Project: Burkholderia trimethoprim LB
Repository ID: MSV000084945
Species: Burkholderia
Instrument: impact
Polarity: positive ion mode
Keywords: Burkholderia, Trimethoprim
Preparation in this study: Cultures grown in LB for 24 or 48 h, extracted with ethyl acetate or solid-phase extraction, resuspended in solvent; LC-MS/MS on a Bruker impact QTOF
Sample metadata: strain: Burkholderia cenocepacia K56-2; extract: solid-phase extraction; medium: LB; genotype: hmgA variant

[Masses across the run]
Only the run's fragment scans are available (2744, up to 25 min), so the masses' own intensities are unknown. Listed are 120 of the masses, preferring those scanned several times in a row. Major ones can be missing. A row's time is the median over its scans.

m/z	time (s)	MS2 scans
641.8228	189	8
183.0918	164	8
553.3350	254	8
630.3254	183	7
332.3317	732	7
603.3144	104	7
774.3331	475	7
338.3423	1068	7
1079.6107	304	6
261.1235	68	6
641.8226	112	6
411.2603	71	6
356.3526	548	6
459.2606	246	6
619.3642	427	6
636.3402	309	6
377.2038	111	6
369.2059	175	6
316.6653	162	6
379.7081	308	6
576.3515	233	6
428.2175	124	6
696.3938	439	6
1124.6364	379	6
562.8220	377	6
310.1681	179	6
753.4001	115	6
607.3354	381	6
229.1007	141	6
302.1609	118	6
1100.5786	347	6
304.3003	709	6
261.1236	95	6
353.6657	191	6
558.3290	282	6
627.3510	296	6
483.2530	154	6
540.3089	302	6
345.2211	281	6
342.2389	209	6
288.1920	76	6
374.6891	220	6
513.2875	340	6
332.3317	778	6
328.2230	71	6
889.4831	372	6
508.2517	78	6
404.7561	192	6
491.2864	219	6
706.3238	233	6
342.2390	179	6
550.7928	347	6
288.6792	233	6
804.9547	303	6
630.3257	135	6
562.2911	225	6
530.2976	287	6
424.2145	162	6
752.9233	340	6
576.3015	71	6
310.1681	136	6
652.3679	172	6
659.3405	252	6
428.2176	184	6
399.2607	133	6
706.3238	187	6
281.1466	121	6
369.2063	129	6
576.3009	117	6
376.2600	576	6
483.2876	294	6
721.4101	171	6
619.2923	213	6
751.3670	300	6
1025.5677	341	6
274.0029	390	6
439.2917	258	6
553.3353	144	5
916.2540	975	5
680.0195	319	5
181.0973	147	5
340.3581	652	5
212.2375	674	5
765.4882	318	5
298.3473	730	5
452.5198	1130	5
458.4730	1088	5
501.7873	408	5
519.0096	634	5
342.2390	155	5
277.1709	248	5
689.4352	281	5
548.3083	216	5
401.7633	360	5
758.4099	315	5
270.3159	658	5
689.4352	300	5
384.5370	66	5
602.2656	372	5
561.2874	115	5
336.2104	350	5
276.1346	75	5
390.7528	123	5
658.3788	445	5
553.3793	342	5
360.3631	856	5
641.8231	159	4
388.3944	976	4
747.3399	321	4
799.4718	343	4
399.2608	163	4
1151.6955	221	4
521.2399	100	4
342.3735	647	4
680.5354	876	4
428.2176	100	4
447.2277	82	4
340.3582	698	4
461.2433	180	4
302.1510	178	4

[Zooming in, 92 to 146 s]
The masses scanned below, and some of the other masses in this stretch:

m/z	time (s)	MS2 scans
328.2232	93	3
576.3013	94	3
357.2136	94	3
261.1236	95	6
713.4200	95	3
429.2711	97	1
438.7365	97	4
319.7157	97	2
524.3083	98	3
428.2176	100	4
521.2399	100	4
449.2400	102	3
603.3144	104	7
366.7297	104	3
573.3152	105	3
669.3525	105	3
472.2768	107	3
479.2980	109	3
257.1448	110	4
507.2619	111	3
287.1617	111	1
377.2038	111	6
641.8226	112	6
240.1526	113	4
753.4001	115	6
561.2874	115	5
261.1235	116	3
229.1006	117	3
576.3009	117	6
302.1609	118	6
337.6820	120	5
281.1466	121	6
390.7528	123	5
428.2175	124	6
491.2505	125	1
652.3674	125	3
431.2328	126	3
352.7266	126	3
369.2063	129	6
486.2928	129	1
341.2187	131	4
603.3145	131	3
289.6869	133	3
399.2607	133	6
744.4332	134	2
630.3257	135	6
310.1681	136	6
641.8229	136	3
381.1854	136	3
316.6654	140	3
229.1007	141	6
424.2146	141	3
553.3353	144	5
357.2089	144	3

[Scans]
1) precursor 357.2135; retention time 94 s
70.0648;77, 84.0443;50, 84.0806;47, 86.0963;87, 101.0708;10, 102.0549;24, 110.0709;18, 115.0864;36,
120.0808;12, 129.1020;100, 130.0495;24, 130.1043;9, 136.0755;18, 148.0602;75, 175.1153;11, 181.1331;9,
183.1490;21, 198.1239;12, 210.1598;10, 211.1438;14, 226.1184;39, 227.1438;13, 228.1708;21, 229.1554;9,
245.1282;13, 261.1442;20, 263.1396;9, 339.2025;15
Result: Ion formula C16H29N4O5+; adduct and structure open.
Peaks: 70.0648 C4H8N+; 84.0443 C4H6NO+; 84.0806 C5H10N+; 86.0963 C5H12N+; 101.0708 C4H9N2O+; 102.0549 C4H8NO2+; 110.0709 C5H8N3+; 115.0864 C5H11N2O+; 129.1020 C6H13N2O+; 130.0495 C5H8NO3+; 136.0755 C8H10NO+; 148.0602 C5H10NO4+; 181.1331 C10H17N2O+; 198.1239 C9H16N3O2+; 210.1598 C11H20N3O+; 211.1438 C11H19N2O2+; 226.1184 C10H16N3O3+; 228.1708 C11H22N3O2+; 229.1554 C11H21N2O3+; 245.1282 C14H17N2O2+; 261.1442 C11H21N2O5+ (C5H8N2 lost); 263.1396 C14H19N2O3+; 339.2025 C16H27N4O4+ (H2O lost)

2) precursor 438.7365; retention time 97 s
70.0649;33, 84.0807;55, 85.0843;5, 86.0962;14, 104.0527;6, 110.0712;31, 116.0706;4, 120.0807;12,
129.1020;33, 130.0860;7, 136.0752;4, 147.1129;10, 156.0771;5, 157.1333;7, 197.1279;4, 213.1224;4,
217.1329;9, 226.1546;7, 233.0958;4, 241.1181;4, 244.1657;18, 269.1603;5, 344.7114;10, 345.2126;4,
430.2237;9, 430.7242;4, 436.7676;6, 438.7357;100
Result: Low-mass fragments fit 157.1333 C8H17N2O+, 156.0771 C6H10N3O2+, 147.1129 C6H15N2O2+, 136.0752 C8H10NO+, 130.0860 C6H12NO2+, 129.1020 C6H13N2O+, 116.0706 C5H10NO2+, 110.0712 C5H8N3+, 86.0962 C5H12N+, 84.0807 C5H10N+, 70.0649 C4H8N+. Possible markers: 110.0712 (histidine immonium), 86.0962 (leucine or isoleucine immonium), 84.0807 (lysine or pipecolate immonium).

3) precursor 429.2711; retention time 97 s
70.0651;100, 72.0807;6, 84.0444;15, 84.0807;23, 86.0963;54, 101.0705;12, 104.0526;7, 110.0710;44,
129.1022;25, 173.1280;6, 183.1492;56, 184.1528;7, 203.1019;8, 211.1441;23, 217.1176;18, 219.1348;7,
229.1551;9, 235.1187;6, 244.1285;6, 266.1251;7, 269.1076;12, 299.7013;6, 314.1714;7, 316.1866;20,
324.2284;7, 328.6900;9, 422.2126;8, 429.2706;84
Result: Likely formula C20H36N4O6 ([M+H]+, ion C20H37N4O6+). Likely class: Polypeptides.
Peaks: 70.0651 C4H8N+; 72.0807 C4H10N+; 84.0444 C4H6NO+; 84.0807 C5H10N+; 86.0963 C5H12N+; 101.0705 C4H9N2O+; 110.0710 C5H8N3+; 129.1022 C6H13N2O+; 173.1280 C8H17N2O2+; 203.1019 C8H15N2O4+; 211.1441 C11H19N2O2+; 217.1176 C9H17N2O4+; 229.1551 C11H21N2O3+; 235.1187 C11H15N4O2+; 244.1285 C10H18N3O4+; 314.1714 C14H24N3O5+; 316.1866 C14H26N3O5+; 324.2284 C17H30N3O3+; 429.2706 C20H37N4O6+ (precursor)

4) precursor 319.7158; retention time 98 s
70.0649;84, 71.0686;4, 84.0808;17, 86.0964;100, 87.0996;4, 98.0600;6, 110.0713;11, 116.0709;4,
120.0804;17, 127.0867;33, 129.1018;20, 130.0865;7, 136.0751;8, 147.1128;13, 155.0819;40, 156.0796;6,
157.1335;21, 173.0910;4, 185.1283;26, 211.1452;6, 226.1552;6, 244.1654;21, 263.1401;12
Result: Low-mass fragments fit 110.0713 C5H8N3+, 98.0600 C5H8NO+, 86.0964 C5H12N+, 84.0808 C5H10N+, 70.0649 C4H8N+. Possible markers: 86.0964 (leucine or isoleucine immonium), 84.0808 (lysine or pipecolate immonium), 70.0649 (proline immonium).

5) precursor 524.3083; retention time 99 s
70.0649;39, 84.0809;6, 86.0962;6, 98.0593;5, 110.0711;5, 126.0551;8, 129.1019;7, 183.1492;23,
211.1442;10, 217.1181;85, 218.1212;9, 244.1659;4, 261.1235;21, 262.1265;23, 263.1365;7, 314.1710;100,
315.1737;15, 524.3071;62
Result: Likely formula C25H41N5O7 ([M+H]+, ion C25H42N5O7+). Likely class: Polypeptides.
Possible structures for C25H41N5O7 [M+H]+ (probability): CCC(C)C(NC(=O)C1CCCN1)C(=O)N1CCCC1C(=O)N1CCCC1C(=O)NC(C(=O)O)C(C)O (in silico), p=13%; other, p=87%
Peaks: 70.0649 C4H8N+; 84.0809 C5H10N+; 86.0962 C5H12N+; 98.0593 C5H8NO+; 110.0711 C5H8N3+; 126.0551 C6H8NO2+; 129.1019 C6H13N2O+; 211.1442 C11H19N2O2+; 217.1181 C9H17N2O4+; 244.1659 C11H22N3O3+; 261.1235 C14H17N2O3+; 314.1710 C14H24N3O5+; 524.3071 C25H42N5O7+ (precursor)

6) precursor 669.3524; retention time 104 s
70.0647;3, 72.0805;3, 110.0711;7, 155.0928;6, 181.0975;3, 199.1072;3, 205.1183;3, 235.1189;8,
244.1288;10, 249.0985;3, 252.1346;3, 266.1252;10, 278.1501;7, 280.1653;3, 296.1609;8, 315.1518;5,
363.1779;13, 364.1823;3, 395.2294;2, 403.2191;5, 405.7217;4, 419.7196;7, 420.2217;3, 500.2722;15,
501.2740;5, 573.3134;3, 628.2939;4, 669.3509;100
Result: Low-mass fragments fit 155.0928 C6H11N4O+, 110.0711 C5H8N3+, 72.0805 C4H10N+, 70.0647 C4H8N+. Possible markers: 110.0711 (histidine immonium), 70.0647 (proline immonium).

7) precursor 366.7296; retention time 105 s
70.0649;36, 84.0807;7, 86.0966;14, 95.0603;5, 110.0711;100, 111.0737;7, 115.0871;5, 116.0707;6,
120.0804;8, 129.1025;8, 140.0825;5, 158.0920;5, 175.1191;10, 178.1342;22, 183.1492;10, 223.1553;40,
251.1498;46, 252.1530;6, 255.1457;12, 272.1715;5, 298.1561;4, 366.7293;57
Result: Low-mass fragments fit 129.1025 C6H13N2O+, 116.0707 C5H10NO2+, 110.0711 C5H8N3+, 86.0966 C5H12N+, 84.0807 C5H10N+, 70.0649 C4H8N+. Possible markers: 110.0711 (histidine immonium), 70.0649 (proline immonium).

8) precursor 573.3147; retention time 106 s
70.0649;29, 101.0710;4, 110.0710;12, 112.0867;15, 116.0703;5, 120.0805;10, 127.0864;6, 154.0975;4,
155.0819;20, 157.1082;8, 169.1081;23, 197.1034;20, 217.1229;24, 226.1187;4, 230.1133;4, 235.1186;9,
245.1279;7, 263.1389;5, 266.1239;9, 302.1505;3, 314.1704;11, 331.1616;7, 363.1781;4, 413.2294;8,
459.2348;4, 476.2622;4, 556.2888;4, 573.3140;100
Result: [M+H]+ of C27H40N8O6; a weak lead is NC(N)=NCCCC(N)C(=O)NCC(=O)N1CCCC1C(=O)NC(Cc1ccccc1)C(=O)N1CCCC1C(=O)O or something close to it. Likely class: Polypeptides.
Peaks: 70.0649 C4H8N+; 101.0710 C4H9N2O+; 110.0710 C5H8N3+; 112.0867 C5H10N3+; 116.0703 C5H10NO2+; 127.0864 C6H11N2O+; 154.0975 C7H12N3O+; 155.0819 C7H11N2O2+; 157.1082 C6H13N4O+; 169.1081 C7H13N4O+; 197.1034 C8H13N4O2+; 217.1229 C14H17O2+; 226.1187 C10H16N3O3+; 230.1133 C9H16N3O4+; 235.1186 C11H15N4O2+; 245.1279 C14H17N2O2+; 263.1389 C14H19N2O3+; 266.1239 C11H16N5O3+; 302.1505 C16H20N3O3+; 314.1704 C14H24N3O5+; 363.1781 C16H23N6O4+; 413.2294 C21H29N6O3+; 459.2348 C22H31N6O5+; 476.2622 C22H34N7O5+ (C5H7NO lost); 556.2888 C27H38N7O6+ (NH3 lost); 573.3140 C27H41N8O6+ (precursor)

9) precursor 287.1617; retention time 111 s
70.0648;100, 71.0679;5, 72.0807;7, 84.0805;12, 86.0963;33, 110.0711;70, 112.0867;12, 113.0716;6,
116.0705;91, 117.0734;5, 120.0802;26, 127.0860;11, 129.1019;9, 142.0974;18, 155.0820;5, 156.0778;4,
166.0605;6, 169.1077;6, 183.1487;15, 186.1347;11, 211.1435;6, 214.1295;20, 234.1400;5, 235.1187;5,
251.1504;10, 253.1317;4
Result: Likely formula C13H22N2O5 ([M+H]+, ion C13H23N2O5+).
Peaks: 70.0648 C4H8N+; 72.0807 C4H10N+; 84.0805 C5H10N+; 86.0963 C5H12N+; 113.0716 C5H9N2O+; 116.0705 C5H10NO2+; 127.0860 C6H11N2O+; 129.1019 C6H13N2O+; 155.0820 C7H11N2O2+; 211.1435 C11H19N2O2+ (C2H4O3 lost)

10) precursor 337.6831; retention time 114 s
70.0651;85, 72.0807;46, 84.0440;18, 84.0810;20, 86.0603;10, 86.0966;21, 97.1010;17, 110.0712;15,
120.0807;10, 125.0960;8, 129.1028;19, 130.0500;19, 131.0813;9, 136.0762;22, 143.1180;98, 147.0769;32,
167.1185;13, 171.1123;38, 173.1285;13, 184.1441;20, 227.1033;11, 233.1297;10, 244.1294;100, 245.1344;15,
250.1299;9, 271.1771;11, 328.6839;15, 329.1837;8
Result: Low-mass fragments fit 131.0813 C5H11N2O2+, 130.0500 C5H8NO3+, 125.0960 C8H13O+, 110.0712 C5H8N3+, 97.1010 C7H13+, 86.0966 C5H12N+, 86.0603 C4H8NO+, 84.0810 C5H10N+, 84.0440 C4H6NO+, 72.0807 C4H10N+, 70.0651 C4H8N+. Possible markers: 110.0712 (histidine immonium), 86.0966 (leucine or isoleucine immonium), 84.0810 (lysine or pipecolate immonium).

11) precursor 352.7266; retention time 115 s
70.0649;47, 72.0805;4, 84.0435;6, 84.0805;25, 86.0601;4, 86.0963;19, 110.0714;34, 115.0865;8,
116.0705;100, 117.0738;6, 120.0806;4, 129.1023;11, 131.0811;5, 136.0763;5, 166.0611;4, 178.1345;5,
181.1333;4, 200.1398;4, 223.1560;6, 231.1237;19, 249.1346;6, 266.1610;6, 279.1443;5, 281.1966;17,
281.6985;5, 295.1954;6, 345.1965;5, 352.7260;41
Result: Low-mass fragments fit 129.1023 C6H13N2O+, 116.0705 C5H10NO2+, 115.0865 C5H11N2O+, 110.0714 C5H8N3+, 86.0963 C5H12N+, 84.0805 C5H10N+, 70.0649 C4H8N+. Possible markers: 110.0714 (histidine immonium), 86.0963 (leucine or isoleucine immonium), 84.0805 (lysine or pipecolate immonium).

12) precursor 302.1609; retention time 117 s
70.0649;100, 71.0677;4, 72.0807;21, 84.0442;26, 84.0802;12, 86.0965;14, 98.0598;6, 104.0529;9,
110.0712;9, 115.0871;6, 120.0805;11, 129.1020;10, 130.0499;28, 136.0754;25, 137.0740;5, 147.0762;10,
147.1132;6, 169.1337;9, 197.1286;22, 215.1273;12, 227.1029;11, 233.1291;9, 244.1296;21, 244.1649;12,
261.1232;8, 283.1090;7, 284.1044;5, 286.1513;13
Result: Formula candidates: C14H24NO6+, score 0.13. Low-mass fragments fit 169.1337 C9H17N2O+, 147.1132 C6H15N2O2+, 136.0754 C8H10NO+, 130.0499 C5H8NO3+, 129.1020 C6H13N2O+, 110.0712 C5H8N3+, 98.0598 C5H8NO+, 86.0965 C5H12N+, 84.0802 C5H10N+, 84.0442 C4H6NO+, 72.0807 C4H10N+, 70.0649 C4H8N+. Possible markers: 136.0754 (tyrosine immonium), 84.0442 (glutamate or glutamine fragment), 70.0649 (proline immonium).

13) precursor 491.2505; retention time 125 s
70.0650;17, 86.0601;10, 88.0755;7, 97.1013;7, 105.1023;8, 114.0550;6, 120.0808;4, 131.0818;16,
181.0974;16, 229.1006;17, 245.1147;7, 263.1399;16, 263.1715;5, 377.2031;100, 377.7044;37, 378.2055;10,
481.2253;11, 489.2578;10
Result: Low-mass fragments fit 131.0818 C5H11N2O2+, 114.0550 C5H8NO2+, 105.1023 C4H13N2O+, 97.1013 C7H13+, 88.0755 C4H10NO+, 86.0601 C4H8NO+, 70.0650 C4H8N+. Possible markers: 70.0650 (proline immonium).

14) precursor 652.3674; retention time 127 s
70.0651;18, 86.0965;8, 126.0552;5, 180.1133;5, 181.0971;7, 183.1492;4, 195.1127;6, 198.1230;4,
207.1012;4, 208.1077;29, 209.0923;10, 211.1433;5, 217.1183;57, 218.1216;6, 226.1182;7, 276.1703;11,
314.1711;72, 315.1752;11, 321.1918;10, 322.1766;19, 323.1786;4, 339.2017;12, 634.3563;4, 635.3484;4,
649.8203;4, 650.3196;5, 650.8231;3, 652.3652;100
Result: Likely formula C30H49N7O9 ([M+H]+, ion C30H50N7O9+). Likely class: Polypeptides.
Possible structures for C30H49N7O9 [M+H]+ (probability): CC(C)CC(NC(=O)C1CCCN1C(=O)C(N)CCC(N)=O)C(=O)N1CCCC1C(=O)N1CCCC1C(=O)NC(C(=O)O)C(C)O (in silico), p=16%; other, p=84%
Peaks: 70.0651 C4H8N+; 86.0965 C5H12N+; 126.0552 C6H8NO2+; 180.1133 C9H14N3O+; 181.0971 C9H13N2O2+; 195.1127 C10H15N2O2+; 198.1230 C9H16N3O2+; 207.1012 C12H15O3+; 208.1077 C10H14N3O2+; 209.0923 C10H13N2O3+; 211.1433 C11H19N2O2+; 217.1183 C9H17N2O4+; 226.1182 C10H16N3O3+; 276.1703 C15H22N3O2+; 314.1711 C14H24N3O5+; 321.1918 C16H25N4O3+; 634.3563 C30H48N7O8+ (H2O lost); 652.3652 C30H50N7O9+ (precursor)

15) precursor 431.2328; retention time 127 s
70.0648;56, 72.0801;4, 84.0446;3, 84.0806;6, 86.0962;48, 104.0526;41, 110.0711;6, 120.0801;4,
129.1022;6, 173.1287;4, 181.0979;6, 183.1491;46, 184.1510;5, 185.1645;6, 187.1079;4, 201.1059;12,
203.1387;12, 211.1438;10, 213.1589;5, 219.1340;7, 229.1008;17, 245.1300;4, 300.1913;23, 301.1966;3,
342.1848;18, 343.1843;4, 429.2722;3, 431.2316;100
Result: Likely formula C19H34N4O5S ([M+H]+, ion C19H35N4O5S+). Likely class: Polypeptides.
Possible structures for C19H34N4O5S [M+H]+ (probability): CSCCC(N)C(=O)N1CCCC1C(=O)NC(CC(C)C)C(=O)NC(C)C(=O)O (in silico), p=6%; CCC(C)C(NC(=O)C1CCCN1C(=O)C(N)CCSC)C(=O)NC(C)C(=O)O (in silico), p=4%; other, p=90%
Peaks: 70.0648 C4H8N+; 72.0801 C4H10N+; 84.0446 C4H6NO+; 84.0806 C5H10N+; 86.0962 C5H12N+; 104.0526 C4H10NS+; 110.0711 C5H8N3+; 129.1022 C6H13N2O+; 173.1287 C8H17N2O2+; 181.0979 C9H13N2O2+; 185.1645 C10H21N2O+; 187.1079 C8H15N2O3+; 201.1059 C9H17N2OS+; 203.1387 C9H19N2O3+; 211.1438 C11H19N2O2+; 213.1589 C11H21N2O2+; 219.1340 C9H19N2O4+; 300.1913 C14H26N3O4+; 342.1848 C16H28N3O3S+ (C3H7NO2 lost); 431.2316 C19H35N4O5S+ (precursor)

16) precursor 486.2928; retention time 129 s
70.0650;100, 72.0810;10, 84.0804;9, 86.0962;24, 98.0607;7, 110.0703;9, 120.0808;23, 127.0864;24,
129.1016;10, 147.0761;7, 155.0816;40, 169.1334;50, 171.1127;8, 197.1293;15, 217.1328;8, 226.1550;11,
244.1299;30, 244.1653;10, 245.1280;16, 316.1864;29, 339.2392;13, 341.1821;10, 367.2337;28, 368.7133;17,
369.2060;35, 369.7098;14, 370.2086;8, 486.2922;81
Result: Likely formula C22H39N5O7 ([M+H]+, ion C22H40N5O7+).
Peaks: 70.0650 C4H8N+; 72.0810 C4H10N+; 84.0804 C5H10N+; 86.0962 C5H12N+; 98.0607 C5H8NO+; 110.0703 C5H8N3+; 127.0864 C6H11N2O+; 129.1016 C6H13N2O+; 147.0761 C5H11N2O3+; 155.0816 C7H11N2O2+; 169.1334 C9H17N2O+; 171.1127 C8H15N2O2+; 217.1328 C13H17N2O+; 226.1550 C11H20N3O2+; 244.1653 C11H22N3O3+; 245.1280 C14H17N2O2+; 316.1864 C14H26N3O5+; 339.2392 C17H31N4O3+; 341.1821 C15H25N4O5+; 367.2337 C18H31N4O4+; 486.2922 C22H40N5O7+ (precursor)

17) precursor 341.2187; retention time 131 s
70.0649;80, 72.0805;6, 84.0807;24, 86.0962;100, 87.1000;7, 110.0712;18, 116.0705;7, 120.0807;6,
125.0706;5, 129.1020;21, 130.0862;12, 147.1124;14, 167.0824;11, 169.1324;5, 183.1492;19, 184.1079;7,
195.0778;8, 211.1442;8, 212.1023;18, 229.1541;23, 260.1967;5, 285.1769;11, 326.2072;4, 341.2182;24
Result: Likely formula C16H28N4O4 ([M+H]+, ion C16H29N4O4+).
Peaks: 70.0649 C4H8N+; 72.0805 C4H10N+; 84.0807 C5H10N+; 86.0962 C5H12N+; 110.0712 C5H8N3+; 116.0705 C5H10NO2+; 125.0706 C6H9N2O+; 129.1020 C6H13N2O+; 130.0862 C6H12NO2+; 147.1124 C6H15N2O2+; 184.1079 C8H14N3O2+; 211.1442 C11H19N2O2+; 212.1023 C9H14N3O3+; 229.1541 C11H21N2O3+; 260.1967 C12H26N3O3+ (C4H3NO lost); 341.2182 C16H29N4O4+ (precursor)

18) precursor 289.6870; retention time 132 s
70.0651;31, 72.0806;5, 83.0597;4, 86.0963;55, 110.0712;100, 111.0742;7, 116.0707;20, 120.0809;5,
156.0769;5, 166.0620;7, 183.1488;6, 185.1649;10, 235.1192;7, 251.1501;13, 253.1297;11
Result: Low-mass fragments fit 86.0963 C5H12N+, 72.0806 C4H10N+, 70.0651 C4H8N+. Possible markers: 86.0963 (leucine or isoleucine immonium), 70.0651 (proline immonium).

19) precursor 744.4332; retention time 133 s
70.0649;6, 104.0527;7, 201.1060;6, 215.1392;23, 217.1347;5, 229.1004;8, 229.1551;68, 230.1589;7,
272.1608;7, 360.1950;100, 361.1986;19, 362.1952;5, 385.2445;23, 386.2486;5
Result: Best ion formula, uncertain: C34H62N7O9S+.
Peaks: 70.0649 C4H8N+; 104.0527 C4H10NS+; 201.1060 C9H17N2OS+; 215.1392 C10H19N2O3+; 229.1551 C11H21N2O3+; 362.1952 C20H28NO5+; 385.2445 C18H33N4O5+

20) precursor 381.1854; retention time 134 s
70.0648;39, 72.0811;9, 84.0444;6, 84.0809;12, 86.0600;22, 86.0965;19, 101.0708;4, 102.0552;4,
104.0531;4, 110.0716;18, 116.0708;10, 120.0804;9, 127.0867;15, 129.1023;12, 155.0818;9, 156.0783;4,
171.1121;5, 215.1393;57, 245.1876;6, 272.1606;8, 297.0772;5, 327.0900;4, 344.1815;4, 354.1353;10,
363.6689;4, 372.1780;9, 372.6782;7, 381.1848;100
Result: Low-mass fragments fit 155.0818 C7H11N2O2+, 129.1023 C6H13N2O+, 127.0867 C6H11N2O+, 116.0708 C5H10NO2+, 110.0716 C5H8N3+, 102.0552 C4H8NO2+, 101.0708 C4H9N2O+, 86.0965 C5H12N+, 86.0600 C4H8NO+, 84.0809 C5H10N+, 84.0444 C4H6NO+, 72.0811 C4H10N+, 70.0648 C4H8N+. Possible markers: 110.0716 (histidine immonium), 86.0965 (leucine or isoleucine immonium), 84.0809 (lysine or pipecolate immonium).

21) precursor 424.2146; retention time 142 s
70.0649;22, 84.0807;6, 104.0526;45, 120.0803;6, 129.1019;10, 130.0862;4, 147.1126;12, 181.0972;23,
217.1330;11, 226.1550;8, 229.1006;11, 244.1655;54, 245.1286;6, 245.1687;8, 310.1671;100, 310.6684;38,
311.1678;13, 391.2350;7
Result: Low-mass fragments fit 147.1126 C6H15N2O2+, 129.1019 C6H13N2O+, 84.0807 C5H10N+, 70.0649 C4H8N+. Possible markers: 70.0649 (proline immonium).

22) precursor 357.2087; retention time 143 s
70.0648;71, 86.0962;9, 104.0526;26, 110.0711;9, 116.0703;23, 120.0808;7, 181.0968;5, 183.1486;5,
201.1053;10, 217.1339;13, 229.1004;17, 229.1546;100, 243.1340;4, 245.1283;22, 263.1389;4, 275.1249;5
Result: Low-mass fragments fit 116.0703 C5H10NO2+, 110.0711 C5H8N3+, 86.0962 C5H12N+, 70.0648 C4H8N+. Possible markers: 70.0648 (proline immonium).

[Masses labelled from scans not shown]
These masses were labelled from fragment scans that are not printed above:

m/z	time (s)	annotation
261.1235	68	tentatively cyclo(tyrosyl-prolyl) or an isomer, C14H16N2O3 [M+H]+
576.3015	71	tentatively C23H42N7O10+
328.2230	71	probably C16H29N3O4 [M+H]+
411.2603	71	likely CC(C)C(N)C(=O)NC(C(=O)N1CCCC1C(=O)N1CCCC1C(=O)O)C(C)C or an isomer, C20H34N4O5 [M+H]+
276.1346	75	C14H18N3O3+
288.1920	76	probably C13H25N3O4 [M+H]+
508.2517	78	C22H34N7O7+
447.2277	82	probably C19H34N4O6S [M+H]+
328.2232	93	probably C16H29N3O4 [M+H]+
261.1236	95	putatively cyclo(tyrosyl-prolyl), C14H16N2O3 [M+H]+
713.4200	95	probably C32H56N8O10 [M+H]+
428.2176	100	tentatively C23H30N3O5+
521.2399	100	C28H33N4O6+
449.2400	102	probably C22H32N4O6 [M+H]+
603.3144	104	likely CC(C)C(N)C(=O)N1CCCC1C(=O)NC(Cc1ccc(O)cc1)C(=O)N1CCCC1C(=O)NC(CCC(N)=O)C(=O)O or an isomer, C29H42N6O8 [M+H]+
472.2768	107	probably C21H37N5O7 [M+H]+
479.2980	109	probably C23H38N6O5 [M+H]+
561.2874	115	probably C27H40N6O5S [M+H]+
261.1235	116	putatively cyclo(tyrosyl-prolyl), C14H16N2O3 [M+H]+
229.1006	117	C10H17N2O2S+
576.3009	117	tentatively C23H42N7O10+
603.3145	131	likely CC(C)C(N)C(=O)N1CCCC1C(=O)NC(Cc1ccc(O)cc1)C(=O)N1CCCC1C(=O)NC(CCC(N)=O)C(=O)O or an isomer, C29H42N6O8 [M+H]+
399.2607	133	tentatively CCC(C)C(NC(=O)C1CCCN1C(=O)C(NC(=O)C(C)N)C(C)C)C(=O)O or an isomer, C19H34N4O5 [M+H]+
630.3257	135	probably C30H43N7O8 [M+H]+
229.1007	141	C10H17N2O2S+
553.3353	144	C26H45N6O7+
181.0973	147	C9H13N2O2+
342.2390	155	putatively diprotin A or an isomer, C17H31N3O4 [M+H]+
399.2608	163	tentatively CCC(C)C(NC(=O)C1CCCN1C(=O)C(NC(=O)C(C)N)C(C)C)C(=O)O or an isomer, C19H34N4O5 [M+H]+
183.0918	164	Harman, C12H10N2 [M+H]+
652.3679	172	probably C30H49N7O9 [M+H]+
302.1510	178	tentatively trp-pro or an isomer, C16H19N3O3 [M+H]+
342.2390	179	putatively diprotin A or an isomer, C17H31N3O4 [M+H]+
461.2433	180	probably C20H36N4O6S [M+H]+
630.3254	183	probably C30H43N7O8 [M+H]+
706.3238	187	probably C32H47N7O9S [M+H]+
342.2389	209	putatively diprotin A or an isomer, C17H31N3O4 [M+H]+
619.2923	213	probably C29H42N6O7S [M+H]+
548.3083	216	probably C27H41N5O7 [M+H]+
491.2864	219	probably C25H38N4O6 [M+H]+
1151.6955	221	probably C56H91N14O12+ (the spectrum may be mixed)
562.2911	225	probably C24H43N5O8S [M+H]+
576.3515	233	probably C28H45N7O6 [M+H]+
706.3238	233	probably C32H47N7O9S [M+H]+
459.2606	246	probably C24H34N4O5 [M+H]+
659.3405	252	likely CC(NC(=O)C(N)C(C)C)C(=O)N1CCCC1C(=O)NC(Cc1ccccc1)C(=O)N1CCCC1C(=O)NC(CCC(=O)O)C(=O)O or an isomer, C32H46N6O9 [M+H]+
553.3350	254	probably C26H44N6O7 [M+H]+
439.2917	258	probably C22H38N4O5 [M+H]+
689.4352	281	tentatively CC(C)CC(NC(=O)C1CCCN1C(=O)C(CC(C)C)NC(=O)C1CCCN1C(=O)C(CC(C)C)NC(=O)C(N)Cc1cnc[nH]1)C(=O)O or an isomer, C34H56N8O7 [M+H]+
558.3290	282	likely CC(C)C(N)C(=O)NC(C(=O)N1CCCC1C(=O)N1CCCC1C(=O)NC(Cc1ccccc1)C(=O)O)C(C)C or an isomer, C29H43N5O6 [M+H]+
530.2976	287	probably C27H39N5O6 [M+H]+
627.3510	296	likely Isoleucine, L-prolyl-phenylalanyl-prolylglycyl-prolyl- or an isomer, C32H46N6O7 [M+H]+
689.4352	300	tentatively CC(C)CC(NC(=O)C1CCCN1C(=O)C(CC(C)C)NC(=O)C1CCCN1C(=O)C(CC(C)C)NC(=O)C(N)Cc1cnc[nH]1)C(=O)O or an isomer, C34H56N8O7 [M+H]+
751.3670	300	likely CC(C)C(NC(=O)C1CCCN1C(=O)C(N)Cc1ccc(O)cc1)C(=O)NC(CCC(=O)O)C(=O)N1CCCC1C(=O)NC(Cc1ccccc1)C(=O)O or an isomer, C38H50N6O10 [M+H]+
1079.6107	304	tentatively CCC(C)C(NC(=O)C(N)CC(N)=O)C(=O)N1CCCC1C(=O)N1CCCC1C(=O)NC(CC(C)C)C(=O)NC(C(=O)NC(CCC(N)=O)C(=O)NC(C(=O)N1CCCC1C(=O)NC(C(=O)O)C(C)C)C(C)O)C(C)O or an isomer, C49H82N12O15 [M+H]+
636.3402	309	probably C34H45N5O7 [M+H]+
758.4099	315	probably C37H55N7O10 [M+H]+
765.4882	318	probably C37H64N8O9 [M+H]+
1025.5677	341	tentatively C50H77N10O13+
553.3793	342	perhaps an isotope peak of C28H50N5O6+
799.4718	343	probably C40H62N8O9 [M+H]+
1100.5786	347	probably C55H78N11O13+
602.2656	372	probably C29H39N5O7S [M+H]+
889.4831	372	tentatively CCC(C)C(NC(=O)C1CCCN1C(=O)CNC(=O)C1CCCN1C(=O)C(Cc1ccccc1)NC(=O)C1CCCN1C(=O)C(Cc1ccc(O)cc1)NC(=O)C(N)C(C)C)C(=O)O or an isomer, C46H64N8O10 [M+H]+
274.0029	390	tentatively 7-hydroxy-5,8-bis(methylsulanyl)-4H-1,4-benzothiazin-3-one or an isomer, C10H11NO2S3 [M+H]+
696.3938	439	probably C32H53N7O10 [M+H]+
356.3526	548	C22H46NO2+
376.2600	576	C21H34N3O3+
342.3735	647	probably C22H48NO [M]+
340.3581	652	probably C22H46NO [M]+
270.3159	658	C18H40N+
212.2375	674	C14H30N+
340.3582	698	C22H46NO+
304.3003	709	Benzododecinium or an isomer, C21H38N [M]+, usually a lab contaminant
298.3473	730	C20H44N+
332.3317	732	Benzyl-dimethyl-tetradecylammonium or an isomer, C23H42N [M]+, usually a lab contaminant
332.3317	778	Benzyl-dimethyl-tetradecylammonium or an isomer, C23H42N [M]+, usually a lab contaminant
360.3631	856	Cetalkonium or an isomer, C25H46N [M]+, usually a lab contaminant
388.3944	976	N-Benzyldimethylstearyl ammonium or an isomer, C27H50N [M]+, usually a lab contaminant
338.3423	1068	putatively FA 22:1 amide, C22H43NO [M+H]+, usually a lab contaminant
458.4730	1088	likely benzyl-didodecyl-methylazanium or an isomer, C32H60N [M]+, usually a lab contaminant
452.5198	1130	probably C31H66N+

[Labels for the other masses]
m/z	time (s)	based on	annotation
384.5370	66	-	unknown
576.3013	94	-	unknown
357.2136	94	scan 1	C16H29N4O5+
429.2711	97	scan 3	probably C20H36N4O6 [M+H]+
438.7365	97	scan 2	unknown
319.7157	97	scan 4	unknown
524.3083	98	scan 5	probably C25H41N5O7 [M+H]+
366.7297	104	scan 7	unknown
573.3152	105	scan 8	tentatively NC(N)=NCCCC(N)C(=O)NCC(=O)N1CCCC1C(=O)NC(Cc1ccccc1)C(=O)N1CCCC1C(=O)O or an isomer, C27H40N8O6 [M+H]+
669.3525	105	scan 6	unknown
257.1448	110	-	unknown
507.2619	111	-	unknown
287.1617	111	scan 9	probably C13H22N2O5 [M+H]+
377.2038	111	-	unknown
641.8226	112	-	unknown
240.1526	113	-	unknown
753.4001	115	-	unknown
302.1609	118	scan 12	unknown
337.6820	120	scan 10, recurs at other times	unknown (perhaps background, or a peak's tail)
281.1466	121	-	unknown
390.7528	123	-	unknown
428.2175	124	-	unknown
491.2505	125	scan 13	unknown
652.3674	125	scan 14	probably C30H49N7O9 [M+H]+
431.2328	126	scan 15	probably C19H34N4O5S [M+H]+
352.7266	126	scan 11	unknown
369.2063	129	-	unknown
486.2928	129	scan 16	probably C22H39N5O7 [M+H]+
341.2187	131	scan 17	probably C16H28N4O4 [M+H]+
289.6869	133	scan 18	unknown
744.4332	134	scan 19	tentatively C34H62N7O9S+
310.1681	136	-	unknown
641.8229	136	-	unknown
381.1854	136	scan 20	unknown
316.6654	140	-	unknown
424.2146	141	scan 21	unknown
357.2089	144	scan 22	unknown
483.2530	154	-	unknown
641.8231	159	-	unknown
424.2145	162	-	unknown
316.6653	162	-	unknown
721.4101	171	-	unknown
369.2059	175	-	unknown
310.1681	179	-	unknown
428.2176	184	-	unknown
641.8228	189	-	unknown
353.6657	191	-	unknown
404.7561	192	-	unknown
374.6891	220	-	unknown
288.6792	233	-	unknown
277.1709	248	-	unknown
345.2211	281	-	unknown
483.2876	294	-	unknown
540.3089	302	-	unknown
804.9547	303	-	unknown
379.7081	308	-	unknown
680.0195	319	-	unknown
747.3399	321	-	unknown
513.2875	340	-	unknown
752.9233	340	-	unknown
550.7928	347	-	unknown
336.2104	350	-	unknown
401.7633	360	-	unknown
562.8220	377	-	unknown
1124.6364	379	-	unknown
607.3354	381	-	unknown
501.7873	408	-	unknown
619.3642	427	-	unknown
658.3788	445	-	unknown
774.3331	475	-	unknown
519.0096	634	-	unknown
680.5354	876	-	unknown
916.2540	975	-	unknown